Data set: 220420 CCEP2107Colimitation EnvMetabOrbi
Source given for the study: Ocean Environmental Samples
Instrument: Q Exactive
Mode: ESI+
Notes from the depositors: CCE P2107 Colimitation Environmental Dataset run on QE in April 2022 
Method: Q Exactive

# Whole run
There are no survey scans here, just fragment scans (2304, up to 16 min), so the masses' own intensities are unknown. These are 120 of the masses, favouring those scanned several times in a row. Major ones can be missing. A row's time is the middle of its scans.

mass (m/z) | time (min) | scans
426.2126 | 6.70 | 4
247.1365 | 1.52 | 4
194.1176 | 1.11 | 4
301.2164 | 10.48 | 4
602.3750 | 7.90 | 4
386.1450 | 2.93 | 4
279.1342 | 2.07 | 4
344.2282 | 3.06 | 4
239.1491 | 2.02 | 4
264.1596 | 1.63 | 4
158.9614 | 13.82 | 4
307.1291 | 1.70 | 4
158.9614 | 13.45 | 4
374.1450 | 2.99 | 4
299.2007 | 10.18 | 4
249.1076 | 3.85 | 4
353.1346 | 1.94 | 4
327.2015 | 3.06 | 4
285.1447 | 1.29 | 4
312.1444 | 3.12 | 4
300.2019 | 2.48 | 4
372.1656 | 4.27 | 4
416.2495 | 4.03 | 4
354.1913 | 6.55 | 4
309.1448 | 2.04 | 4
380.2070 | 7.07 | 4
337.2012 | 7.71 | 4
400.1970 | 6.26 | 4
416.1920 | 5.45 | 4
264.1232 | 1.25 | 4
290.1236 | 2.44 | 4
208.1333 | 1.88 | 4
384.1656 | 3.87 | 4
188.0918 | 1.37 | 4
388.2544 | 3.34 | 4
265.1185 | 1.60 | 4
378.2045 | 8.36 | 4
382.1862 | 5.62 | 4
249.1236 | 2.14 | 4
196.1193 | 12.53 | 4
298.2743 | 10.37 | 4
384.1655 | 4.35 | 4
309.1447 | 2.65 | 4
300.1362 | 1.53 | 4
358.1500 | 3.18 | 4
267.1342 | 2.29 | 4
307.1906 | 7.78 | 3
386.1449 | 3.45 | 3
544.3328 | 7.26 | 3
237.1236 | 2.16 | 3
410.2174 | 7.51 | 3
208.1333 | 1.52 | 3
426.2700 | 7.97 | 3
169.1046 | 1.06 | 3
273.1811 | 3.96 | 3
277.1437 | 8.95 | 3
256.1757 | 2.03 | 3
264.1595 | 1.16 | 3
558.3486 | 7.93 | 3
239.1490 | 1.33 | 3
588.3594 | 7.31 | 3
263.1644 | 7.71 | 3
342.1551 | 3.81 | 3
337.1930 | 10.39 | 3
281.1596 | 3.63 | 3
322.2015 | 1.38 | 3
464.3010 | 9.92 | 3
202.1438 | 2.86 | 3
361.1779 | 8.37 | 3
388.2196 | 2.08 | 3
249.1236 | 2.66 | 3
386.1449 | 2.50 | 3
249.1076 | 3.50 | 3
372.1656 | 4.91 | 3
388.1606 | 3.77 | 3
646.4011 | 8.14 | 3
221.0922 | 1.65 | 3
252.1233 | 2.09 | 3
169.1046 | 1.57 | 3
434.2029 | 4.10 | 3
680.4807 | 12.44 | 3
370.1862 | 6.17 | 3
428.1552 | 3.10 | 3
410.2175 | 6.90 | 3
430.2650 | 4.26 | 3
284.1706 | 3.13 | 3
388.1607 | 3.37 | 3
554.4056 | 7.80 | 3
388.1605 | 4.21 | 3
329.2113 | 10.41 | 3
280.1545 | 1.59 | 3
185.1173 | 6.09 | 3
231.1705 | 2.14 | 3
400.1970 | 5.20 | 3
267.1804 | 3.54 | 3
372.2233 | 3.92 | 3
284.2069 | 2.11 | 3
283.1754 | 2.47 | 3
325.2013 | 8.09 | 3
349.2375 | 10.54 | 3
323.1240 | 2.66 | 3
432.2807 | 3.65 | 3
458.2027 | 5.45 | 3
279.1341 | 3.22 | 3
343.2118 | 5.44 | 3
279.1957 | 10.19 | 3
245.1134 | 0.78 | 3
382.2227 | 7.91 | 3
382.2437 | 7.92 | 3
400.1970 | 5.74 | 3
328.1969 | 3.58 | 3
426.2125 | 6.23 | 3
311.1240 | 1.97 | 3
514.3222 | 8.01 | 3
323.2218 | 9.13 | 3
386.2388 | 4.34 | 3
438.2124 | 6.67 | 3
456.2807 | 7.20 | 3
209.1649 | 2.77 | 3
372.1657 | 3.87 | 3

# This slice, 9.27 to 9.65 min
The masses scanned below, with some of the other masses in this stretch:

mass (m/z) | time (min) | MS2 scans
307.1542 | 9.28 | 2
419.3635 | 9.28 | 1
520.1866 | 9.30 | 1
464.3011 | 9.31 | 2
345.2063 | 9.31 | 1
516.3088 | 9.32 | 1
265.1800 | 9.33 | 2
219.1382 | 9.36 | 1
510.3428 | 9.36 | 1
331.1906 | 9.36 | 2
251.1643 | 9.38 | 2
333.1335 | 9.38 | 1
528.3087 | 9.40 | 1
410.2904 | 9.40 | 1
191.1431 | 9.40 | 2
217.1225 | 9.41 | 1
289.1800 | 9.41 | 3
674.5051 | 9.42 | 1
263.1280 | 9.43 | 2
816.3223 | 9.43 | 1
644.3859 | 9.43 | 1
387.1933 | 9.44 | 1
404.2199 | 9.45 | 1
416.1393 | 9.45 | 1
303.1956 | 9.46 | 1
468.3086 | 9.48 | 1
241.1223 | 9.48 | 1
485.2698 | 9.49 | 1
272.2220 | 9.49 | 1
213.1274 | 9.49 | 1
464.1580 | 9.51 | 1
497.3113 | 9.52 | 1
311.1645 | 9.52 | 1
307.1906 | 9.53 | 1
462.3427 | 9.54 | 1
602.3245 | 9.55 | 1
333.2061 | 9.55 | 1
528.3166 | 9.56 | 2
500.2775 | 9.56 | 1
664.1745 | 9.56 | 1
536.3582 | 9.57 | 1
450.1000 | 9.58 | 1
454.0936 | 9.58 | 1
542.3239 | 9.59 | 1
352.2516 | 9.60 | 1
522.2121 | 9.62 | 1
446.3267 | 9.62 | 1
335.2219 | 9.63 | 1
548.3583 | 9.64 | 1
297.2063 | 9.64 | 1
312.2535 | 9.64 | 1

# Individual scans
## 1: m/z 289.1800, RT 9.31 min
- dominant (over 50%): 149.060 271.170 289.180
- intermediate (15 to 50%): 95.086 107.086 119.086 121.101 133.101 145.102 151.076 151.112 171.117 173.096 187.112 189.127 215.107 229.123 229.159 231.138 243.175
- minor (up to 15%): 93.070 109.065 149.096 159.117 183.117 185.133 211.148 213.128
Ion formula C18H25O3+; adduct and structure open. Confidence 1.00.
Assigned peaks: 93.070: C7H9+; 95.086: C7H11+; 107.086: C8H11+; 109.065: C7H9O+; 119.086: C9H11+; 121.101: C9H13+; 133.101: C10H13+; 145.102: C11H13+; 149.060: C9H9O2+; 149.096: C10H13O+; 151.076: C9H11O2+; 151.112: C10H15O+; 159.117: C12H15+; 171.117: C13H15+; 173.096: C12H13O+; 183.117: C14H15+; 185.133: C14H17+; 187.112: C13H15O+; 189.127: C13H17O+; 211.148: C16H19+; 213.128: C15H17O+; 215.107: C14H15O2+; 229.123: C15H17O2+; 229.159: C16H21O+; 231.138: C15H19O2+; 243.175: C17H23O+; 271.170: C18H23O2+; 289.180: precursor

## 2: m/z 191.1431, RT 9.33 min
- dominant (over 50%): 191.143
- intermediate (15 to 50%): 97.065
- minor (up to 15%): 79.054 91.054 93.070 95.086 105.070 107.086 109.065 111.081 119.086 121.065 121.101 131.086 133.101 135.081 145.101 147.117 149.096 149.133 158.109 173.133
Ion formula C13H19O+; adduct and structure open. Confidence 1.00.
Assigned peaks: 95.086: C7H11+; 97.065: C6H9O+; 105.070: C8H9+; 107.086: C8H11+; 109.065: C7H9O+; 119.086: C9H11+; 121.065: C8H9O+; 121.101: C9H13+; 131.086: C10H11+; 133.101: C10H13+; 135.081: C9H11O+; 145.101: C11H13+; 147.117: C11H15+; 149.133: C11H17+; 173.133: C13H17+; 191.143: precursor

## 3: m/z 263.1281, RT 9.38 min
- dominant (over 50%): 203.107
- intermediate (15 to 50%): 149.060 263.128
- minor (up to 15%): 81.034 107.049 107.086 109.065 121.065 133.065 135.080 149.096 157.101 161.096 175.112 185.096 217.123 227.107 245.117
Ion formula C15H19O4+; adduct and structure open. Confidence 1.00.
Assigned peaks: 81.034: C5H5O+; 107.049: C7H7O+; 135.080: C9H11O+; 149.060: C9H9O2+; 175.112: C12H15O+; 185.096: C13H13O+; 203.107: C13H15O2+; 245.117: C15H17O3+; 263.128: precursor

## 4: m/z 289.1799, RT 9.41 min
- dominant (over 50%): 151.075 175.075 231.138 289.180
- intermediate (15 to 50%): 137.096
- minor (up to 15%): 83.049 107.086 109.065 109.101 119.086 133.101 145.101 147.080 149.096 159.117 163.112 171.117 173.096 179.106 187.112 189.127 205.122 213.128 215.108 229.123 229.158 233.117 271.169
Ion formula C18H25O3+; adduct and structure open. Confidence 1.00.
Assigned peaks: 83.049: C5H7O+; 107.086: C8H11+; 109.065: C7H9O+; 109.101: C8H13+; 119.086: C9H11+; 133.101: C10H13+; 137.096: C9H13O+; 145.101: C11H13+; 147.080: C10H11O+; 149.096: C10H13O+; 151.075: C9H11O2+; 171.117: C13H15+; 173.096: C12H13O+; 175.075: C11H11O2+; 187.112: C13H15O+; 189.127: C13H17O+; 205.122: C13H17O2+; 215.108: C14H15O2+; 231.138: C15H19O2+; 233.117: C14H17O3+; 271.169: C18H23O2+; 289.180: precursor

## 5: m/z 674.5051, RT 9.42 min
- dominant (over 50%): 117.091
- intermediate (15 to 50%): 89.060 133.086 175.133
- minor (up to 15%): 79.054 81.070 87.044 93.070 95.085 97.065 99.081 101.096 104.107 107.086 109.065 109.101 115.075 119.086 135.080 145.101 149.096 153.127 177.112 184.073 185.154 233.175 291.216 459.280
[M+NH4]+ of C33H68O12; probably PPG (11), CC(O)COC(C)COC(C)COC(C)COC(C)COC(C)COC(C)COC(C)COC(C)COC(C)COC(C)CO or a near isomer. Confidence 0.74.
Ranked candidates for C33H68O12 [M+NH4]+: PPG (11), CC(O)COC(C)COC(C)COC(C)COC(C)COC(C)COC(C)COC(C)COC(C)COC(C)COC(C)CO (49%); other (51%)
Assigned peaks: 81.070: C6H9+; 87.044: C4H7O2+; 89.060: C4H9O2+; 97.065: C6H9O+; 99.081: C6H11O+; 107.086: C8H11+; 115.075: C6H11O2+; 117.091: C6H13O2+; 133.086: C6H13O3+; 175.133: C9H19O3+; 177.112: C8H17O4+; 233.175: C12H25O4+; 459.280: C20H43O11+

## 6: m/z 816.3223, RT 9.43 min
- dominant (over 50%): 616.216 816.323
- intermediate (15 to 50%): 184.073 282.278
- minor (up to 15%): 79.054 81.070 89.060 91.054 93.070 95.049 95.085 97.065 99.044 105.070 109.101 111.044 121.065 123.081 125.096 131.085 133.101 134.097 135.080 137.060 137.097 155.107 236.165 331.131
Low-mass fragments fit 155.107 C9H15O2+, 135.080 C9H11O+, 134.097 C9H12N+, 133.101 C10H13+, 131.085 C10H11+, 125.096 C8H13O+, 123.081 C8H11O+, 121.065 C8H9O+, 111.044 C6H7O2+, 109.101 C8H13+, 105.070 C8H9+, 99.044 C5H7O2+, 97.065 C6H9O+, 95.085 C7H11+, 95.049 C6H7O+, 93.070 C7H9+, 91.054 C7H7+, 89.060 C4H9O2+, 81.070 C6H9+, 79.054 C6H7+. Commonly read as 91.054 (benzyl or tropylium), 89.060 (polyethylene glycol unit), though other structures fit.

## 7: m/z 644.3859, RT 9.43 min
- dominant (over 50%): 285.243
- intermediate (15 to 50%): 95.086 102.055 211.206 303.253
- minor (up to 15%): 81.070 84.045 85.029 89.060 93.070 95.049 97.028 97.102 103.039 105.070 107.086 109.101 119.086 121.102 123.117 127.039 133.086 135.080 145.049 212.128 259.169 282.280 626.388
Ion formula C29H58NO14+; adduct and structure open. Confidence 0.99. Likely class: Glycerolipids.
Assigned peaks: 81.070: C6H9+; 85.029: C4H5O2+; 89.060: C4H9O2+; 93.070: C7H9+; 95.049: C6H7O+; 95.086: C7H11+; 97.028: C5H5O2+; 97.102: C7H13+; 103.039: C4H7O3+; 105.070: C8H9+; 107.086: C8H11+; 109.101: C8H13+; 119.086: C9H11+; 121.102: C9H13+; 123.117: C9H15+; 127.039: C6H7O3+; 133.086: C6H13O3+; 135.080: C9H11O+; 145.049: C6H9O4+; 211.206: C14H27O+; 212.128: C11H18NO3+; 259.169: C17H23O2+; 282.280: C18H36NO+; 285.243: C17H33O3+; 303.253: C17H35O4+

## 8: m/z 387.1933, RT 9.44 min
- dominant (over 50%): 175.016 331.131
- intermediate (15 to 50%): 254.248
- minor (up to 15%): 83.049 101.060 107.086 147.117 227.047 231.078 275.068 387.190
Likely formula C21H26N2O5 ([M+H]+, ion C21H27N2O5+).

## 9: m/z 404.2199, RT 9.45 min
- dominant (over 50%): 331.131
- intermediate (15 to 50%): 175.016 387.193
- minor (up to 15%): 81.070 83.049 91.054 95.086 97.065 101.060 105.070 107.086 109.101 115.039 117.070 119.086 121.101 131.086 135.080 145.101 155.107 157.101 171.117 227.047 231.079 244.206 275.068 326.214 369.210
Comes out with scan 8, and together they fit one molecule, C21H26N2O5, as [M+H]+ there and [M+NH4]+ here. From this scan alone: Reads as metal adduct ion. Confidence 0.57.

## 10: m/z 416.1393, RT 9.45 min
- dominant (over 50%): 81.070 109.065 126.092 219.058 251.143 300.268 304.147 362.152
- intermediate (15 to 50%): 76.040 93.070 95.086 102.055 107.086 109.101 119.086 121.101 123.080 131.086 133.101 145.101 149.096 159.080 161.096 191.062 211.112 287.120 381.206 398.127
Likely formula C20H27Cl2NO4 ([M+H]+, ion C20H28Cl2NO4+). Confidence 0.82.
Assigned peaks: 76.040: C2H6NO2+; 81.070: C6H9+; 93.070: C7H9+; 95.086: C7H11+; 102.055: C4H8NO2+; 107.086: C8H11+; 109.065: C7H9O+; 109.101: C8H13+; 119.086: C9H11+; 121.101: C9H13+; 123.080: C8H11O+; 126.092: C7H12NO+; 131.086: C10H11+; 133.101: C10H13+; 145.101: C11H13+; 149.096: C10H13O+; 159.080: C11H11O+; 161.096: C11H13O+; 191.062: C12H12Cl+; 211.112: C15H15O+; 219.058: C13H12ClO+; 251.143: C18H19O+; 287.120: C18H20ClO+; 304.147: C18H23ClNO+; 362.152: C20H25ClNO3+

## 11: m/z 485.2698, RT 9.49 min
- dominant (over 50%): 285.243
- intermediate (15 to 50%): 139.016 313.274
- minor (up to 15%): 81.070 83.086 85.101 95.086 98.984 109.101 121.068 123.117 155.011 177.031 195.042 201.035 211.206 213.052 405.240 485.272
Low-mass fragments fit 95.086 C7H11+, 81.070 C6H9+.

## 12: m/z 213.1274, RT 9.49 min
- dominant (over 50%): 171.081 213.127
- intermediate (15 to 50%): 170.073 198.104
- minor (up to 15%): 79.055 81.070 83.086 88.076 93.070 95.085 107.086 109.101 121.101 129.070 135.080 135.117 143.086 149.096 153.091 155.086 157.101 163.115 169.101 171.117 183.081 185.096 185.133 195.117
Ion formula C15H17O+; adduct and structure open. Confidence 1.00.
Assigned peaks: 79.055: C6H7+; 81.070: C6H9+; 83.086: C6H11+; 93.070: C7H9+; 95.085: C7H11+; 107.086: C8H11+; 109.101: C8H13+; 121.101: C9H13+; 129.070: C10H9+; 135.080: C9H11O+; 143.086: C11H11+; 149.096: C10H13O+; 155.086: C12H11+; 157.101: C12H13+; 169.101: C13H13+; 170.073: C12H10O+•; 171.081: C12H11O+; 171.117: C13H15+; 183.081: C13H11O+; 185.096: C13H13O+; 185.133: C14H17+; 195.117: C15H15+; 198.104: C14H14O+•; 213.127: precursor

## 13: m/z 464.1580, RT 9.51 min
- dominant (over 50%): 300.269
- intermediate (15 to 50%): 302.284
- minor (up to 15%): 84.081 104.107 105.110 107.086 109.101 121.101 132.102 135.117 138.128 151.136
Low-mass fragments fit 104.107 C5H14NO+, 84.081 C5H10N+.

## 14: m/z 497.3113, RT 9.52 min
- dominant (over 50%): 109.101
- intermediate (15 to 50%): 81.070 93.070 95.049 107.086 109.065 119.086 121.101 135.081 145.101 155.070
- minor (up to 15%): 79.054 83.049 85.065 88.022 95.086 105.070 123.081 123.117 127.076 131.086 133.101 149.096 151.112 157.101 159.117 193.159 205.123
Likely formula C27H44O8 ([M+H]+, ion C27H45O8+). Confidence 0.83.
Assigned peaks: 79.054: C6H7+; 81.070: C6H9+; 83.049: C5H7O+; 85.065: C5H9O+; 93.070: C7H9+; 95.049: C6H7O+; 95.086: C7H11+; 105.070: C8H9+; 107.086: C8H11+; 109.065: C7H9O+; 109.101: C8H13+; 119.086: C9H11+; 121.101: C9H13+; 123.081: C8H11O+; 123.117: C9H15+; 127.076: C7H11O2+; 131.086: C10H11+; 133.101: C10H13+; 135.081: C9H11O+; 145.101: C11H13+; 149.096: C10H13O+; 151.112: C10H15O+; 155.070: C8H11O3+; 157.101: C12H13+; 159.117: C12H15+; 193.159: C13H21O+; 205.123: C13H17O2+

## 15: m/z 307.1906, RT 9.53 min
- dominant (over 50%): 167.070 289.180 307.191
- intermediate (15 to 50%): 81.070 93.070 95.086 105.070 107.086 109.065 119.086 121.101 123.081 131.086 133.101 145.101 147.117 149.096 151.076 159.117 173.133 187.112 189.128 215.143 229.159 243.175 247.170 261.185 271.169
Ion formula C18H27O4+; adduct and structure open. Confidence 1.00.
Assigned peaks: 81.070: C6H9+; 93.070: C7H9+; 95.086: C7H11+; 105.070: C8H9+; 107.086: C8H11+; 109.065: C7H9O+; 119.086: C9H11+; 121.101: C9H13+; 123.081: C8H11O+; 131.086: C10H11+; 133.101: C10H13+; 145.101: C11H13+; 147.117: C11H15+; 149.096: C10H13O+; 151.076: C9H11O2+; 159.117: C12H15+; 167.070: C9H11O3+; 173.133: C13H17+; 187.112: C13H15O+; 189.128: C13H17O+; 215.143: C15H19O+; 229.159: C16H21O+; 243.175: C17H23O+; 247.170: C16H23O2+; 261.185: C17H25O2+; 271.169: C18H23O2+; 289.180: C18H25O3+; 307.191: precursor

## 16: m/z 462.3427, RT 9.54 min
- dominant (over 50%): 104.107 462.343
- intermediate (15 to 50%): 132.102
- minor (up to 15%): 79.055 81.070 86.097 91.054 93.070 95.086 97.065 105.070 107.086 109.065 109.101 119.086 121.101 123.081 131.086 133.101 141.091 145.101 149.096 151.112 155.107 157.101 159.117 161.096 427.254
Tentatively LDGCC 14:0, CCCCCCCCCCCCCC(=O)OCC(O)COC(OCC[N+](C)(C)C)C(=O)[O-] or a related isomer (C24H47NO7, [M+H]+). Confidence 0.64.
Ranked candidates for C24H47NO7 [M+H]+: LDGCC 14:0, CCCCCCCCCCCCCC(=O)OCC(O)COC(OCC[N+](C)(C)C)C(=O)[O-] (43%); other (57%)
Assigned peaks: 81.070: C6H9+; 104.107: C5H14NO+; 107.086: C8H11+; 109.101: C8H13+; 119.086: C9H11+; 132.102: C6H14NO2+; 462.343: precursor

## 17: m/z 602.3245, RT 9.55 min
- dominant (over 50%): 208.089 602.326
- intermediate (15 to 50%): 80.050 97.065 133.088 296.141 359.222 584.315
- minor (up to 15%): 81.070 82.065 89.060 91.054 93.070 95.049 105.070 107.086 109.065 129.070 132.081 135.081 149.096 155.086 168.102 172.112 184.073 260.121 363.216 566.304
Losses from the precursor: H2O to 584.315. Ranked ion formulas (unconfirmed): C33H49NO7P+ 0.84. Under C33H49NO7P+: fragment formulas: 584.315 C33H47NO6P+, 566.304 C33H45NO5P+, 359.222 C22H31O4+, 296.141 C15H23NO3P+, 184.073 C5H15NO4P+, 168.102 C9H14NO2+, 155.086 C12H11+, 149.096 C10H13O+, 135.081 C9H11O+, 132.081 C9H10N+, 129.070 C10H9+, 107.086 C8H11+, 105.070 C8H9+, 97.065 C6H9O+, 95.049 C6H7O+, 93.070 C7H9+, 82.065 C5H8N+, 81.070 C6H9+, 80.050 C5H6N+.

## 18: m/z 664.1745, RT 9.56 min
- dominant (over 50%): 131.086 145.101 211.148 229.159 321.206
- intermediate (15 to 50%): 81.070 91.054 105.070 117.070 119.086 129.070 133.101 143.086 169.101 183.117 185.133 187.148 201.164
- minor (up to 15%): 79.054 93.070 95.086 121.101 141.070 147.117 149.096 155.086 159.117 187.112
Low-mass fragments fit 169.101 C13H13+, 159.117 C12H15+, 155.086 C12H11+, 149.096 C10H13O+, 147.117 C11H15+, 145.101 C11H13+, 143.086 C11H11+, 141.070 C11H9+, 133.101 C10H13+, 131.086 C10H11+, 129.070 C10H9+, 121.101 C9H13+, 119.086 C9H11+, 117.070 C9H9+, 105.070 C8H9+, 95.086 C7H11+, 93.070 C7H9+, 91.054 C7H7+, 81.070 C6H9+, 79.054 C6H7+. Commonly read as 91.054 (benzyl or tropylium), though other structures fit.

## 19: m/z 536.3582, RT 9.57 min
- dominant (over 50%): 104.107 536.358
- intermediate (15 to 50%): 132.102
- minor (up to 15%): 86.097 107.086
Tentative composition C30H50NO7+. This scan alone may not settle the call. Confidence 0.87.
Assigned peaks: 104.107: C5H14NO+; 132.102: C6H14NO2+; 536.358: precursor

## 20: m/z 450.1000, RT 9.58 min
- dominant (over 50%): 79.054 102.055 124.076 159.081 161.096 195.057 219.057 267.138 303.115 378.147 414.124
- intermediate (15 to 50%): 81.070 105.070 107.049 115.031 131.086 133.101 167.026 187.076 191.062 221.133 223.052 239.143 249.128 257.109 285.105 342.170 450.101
Losses from the precursor: HCl to 414.124. Low-mass fragments fit 133.101 C10H13+, 131.086 C10H11+, 124.076 C7H10NO+, 107.049 C7H7O+, 105.070 C8H9+, 102.055 C4H8NO2+, 81.070 C6H9+, 79.054 C6H7+.

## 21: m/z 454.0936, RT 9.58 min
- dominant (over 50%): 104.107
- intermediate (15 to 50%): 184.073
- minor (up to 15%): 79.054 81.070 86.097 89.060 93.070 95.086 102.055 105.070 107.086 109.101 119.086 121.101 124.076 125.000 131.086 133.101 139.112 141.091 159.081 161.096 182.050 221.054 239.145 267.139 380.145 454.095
Low-mass fragments fit 141.091 C8H13O2+, 133.101 C10H13+, 131.086 C10H11+, 124.076 C7H10NO+, 121.101 C9H13+, 119.086 C9H11+, 107.086 C8H11+, 105.070 C8H9+, 104.107 C5H14NO+, 102.055 C4H8NO2+, 95.086 C7H11+, 93.070 C7H9+, 89.060 C4H9O2+, 86.097 C5H12N+, 81.070 C6H9+, 79.054 C6H7+. Commonly read as 104.107 (choline), though other structures fit.

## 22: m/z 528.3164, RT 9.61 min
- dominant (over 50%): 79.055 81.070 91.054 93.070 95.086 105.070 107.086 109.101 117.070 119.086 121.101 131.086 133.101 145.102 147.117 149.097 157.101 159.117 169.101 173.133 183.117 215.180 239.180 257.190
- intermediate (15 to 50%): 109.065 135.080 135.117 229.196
Tentative composition C27H46NO9+. Confidence 0.60.
Assigned peaks: 79.055: C6H7+; 81.070: C6H9+; 91.054: C7H7+; 93.070: C7H9+; 95.086: C7H11+; 105.070: C8H9+; 107.086: C8H11+; 109.065: C7H9O+; 109.101: C8H13+; 117.070: C9H9+; 119.086: C9H11+; 121.101: C9H13+; 131.086: C10H11+; 133.101: C10H13+; 135.080: C9H11O+; 135.117: C10H15+; 145.102: C11H13+; 147.117: C11H15+; 149.097: C10H13O+; 157.101: C12H13+; 159.117: C12H15+; 169.101: C13H13+; 173.133: C13H17+; 183.117: C14H15+; 215.180: C16H23+; 229.196: C17H25+; 239.180: C18H23+; 257.190: C18H25O+

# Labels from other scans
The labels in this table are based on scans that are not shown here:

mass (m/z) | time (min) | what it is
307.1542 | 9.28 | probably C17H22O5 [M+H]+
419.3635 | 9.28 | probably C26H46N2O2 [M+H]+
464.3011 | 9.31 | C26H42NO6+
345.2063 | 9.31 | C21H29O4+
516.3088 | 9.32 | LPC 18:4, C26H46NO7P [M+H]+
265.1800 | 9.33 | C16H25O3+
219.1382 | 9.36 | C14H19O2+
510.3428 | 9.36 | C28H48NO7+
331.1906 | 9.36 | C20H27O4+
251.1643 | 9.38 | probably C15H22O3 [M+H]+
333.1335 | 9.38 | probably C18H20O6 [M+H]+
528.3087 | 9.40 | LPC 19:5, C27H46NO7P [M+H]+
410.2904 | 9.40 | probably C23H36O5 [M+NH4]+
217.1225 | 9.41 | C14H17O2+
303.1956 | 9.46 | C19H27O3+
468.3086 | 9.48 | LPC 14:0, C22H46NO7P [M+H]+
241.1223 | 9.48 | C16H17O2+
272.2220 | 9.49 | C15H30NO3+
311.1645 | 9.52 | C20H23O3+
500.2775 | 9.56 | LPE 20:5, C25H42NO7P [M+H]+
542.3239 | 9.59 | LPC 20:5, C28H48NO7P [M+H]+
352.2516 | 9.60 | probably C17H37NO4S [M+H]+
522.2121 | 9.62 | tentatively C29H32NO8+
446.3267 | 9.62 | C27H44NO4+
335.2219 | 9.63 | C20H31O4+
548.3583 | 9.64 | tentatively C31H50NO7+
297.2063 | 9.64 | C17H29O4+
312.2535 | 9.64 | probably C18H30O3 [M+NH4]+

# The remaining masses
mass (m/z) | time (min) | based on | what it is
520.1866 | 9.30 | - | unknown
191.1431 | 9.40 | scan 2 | C13H19O+
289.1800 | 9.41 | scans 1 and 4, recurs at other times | C18H25O3+ (perhaps background, or a peak's tail)
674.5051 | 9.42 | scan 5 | likely PPG (11) or an isomer, C33H68O12 [M+NH4]+, usually a lab contaminant
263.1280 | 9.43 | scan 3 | C15H19O4+
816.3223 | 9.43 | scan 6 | unknown
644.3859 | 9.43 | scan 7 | C29H58NO14+
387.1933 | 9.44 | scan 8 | probably C21H26N2O5 [M+H]+
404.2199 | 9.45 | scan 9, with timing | probably [M+NH4]+ of the molecule that gives 387.1933 (C21H26N2O5)
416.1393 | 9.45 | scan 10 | probably C20H27Cl2NO4 [M+H]+
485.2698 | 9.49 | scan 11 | unknown
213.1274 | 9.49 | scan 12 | C15H17O+
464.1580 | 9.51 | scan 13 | unknown
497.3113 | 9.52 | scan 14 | probably C27H44O8 [M+H]+
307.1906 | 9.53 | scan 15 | C18H27O4+
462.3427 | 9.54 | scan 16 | tentatively LDGCC 14:0 or an isomer, C24H47NO7 [M+H]+
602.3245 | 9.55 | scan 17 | unknown
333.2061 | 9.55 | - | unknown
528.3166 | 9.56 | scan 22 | tentatively C27H46NO9+
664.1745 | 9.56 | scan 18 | unknown
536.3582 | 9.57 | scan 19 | tentatively C30H50NO7+
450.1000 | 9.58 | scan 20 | unknown
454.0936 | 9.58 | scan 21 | unknown

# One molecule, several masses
- At 9.44 min, 2 masses probably come from one molecule, C21H26N2O5: 387.1933 [M+H]+ and 404.2199 [M+NH4]+.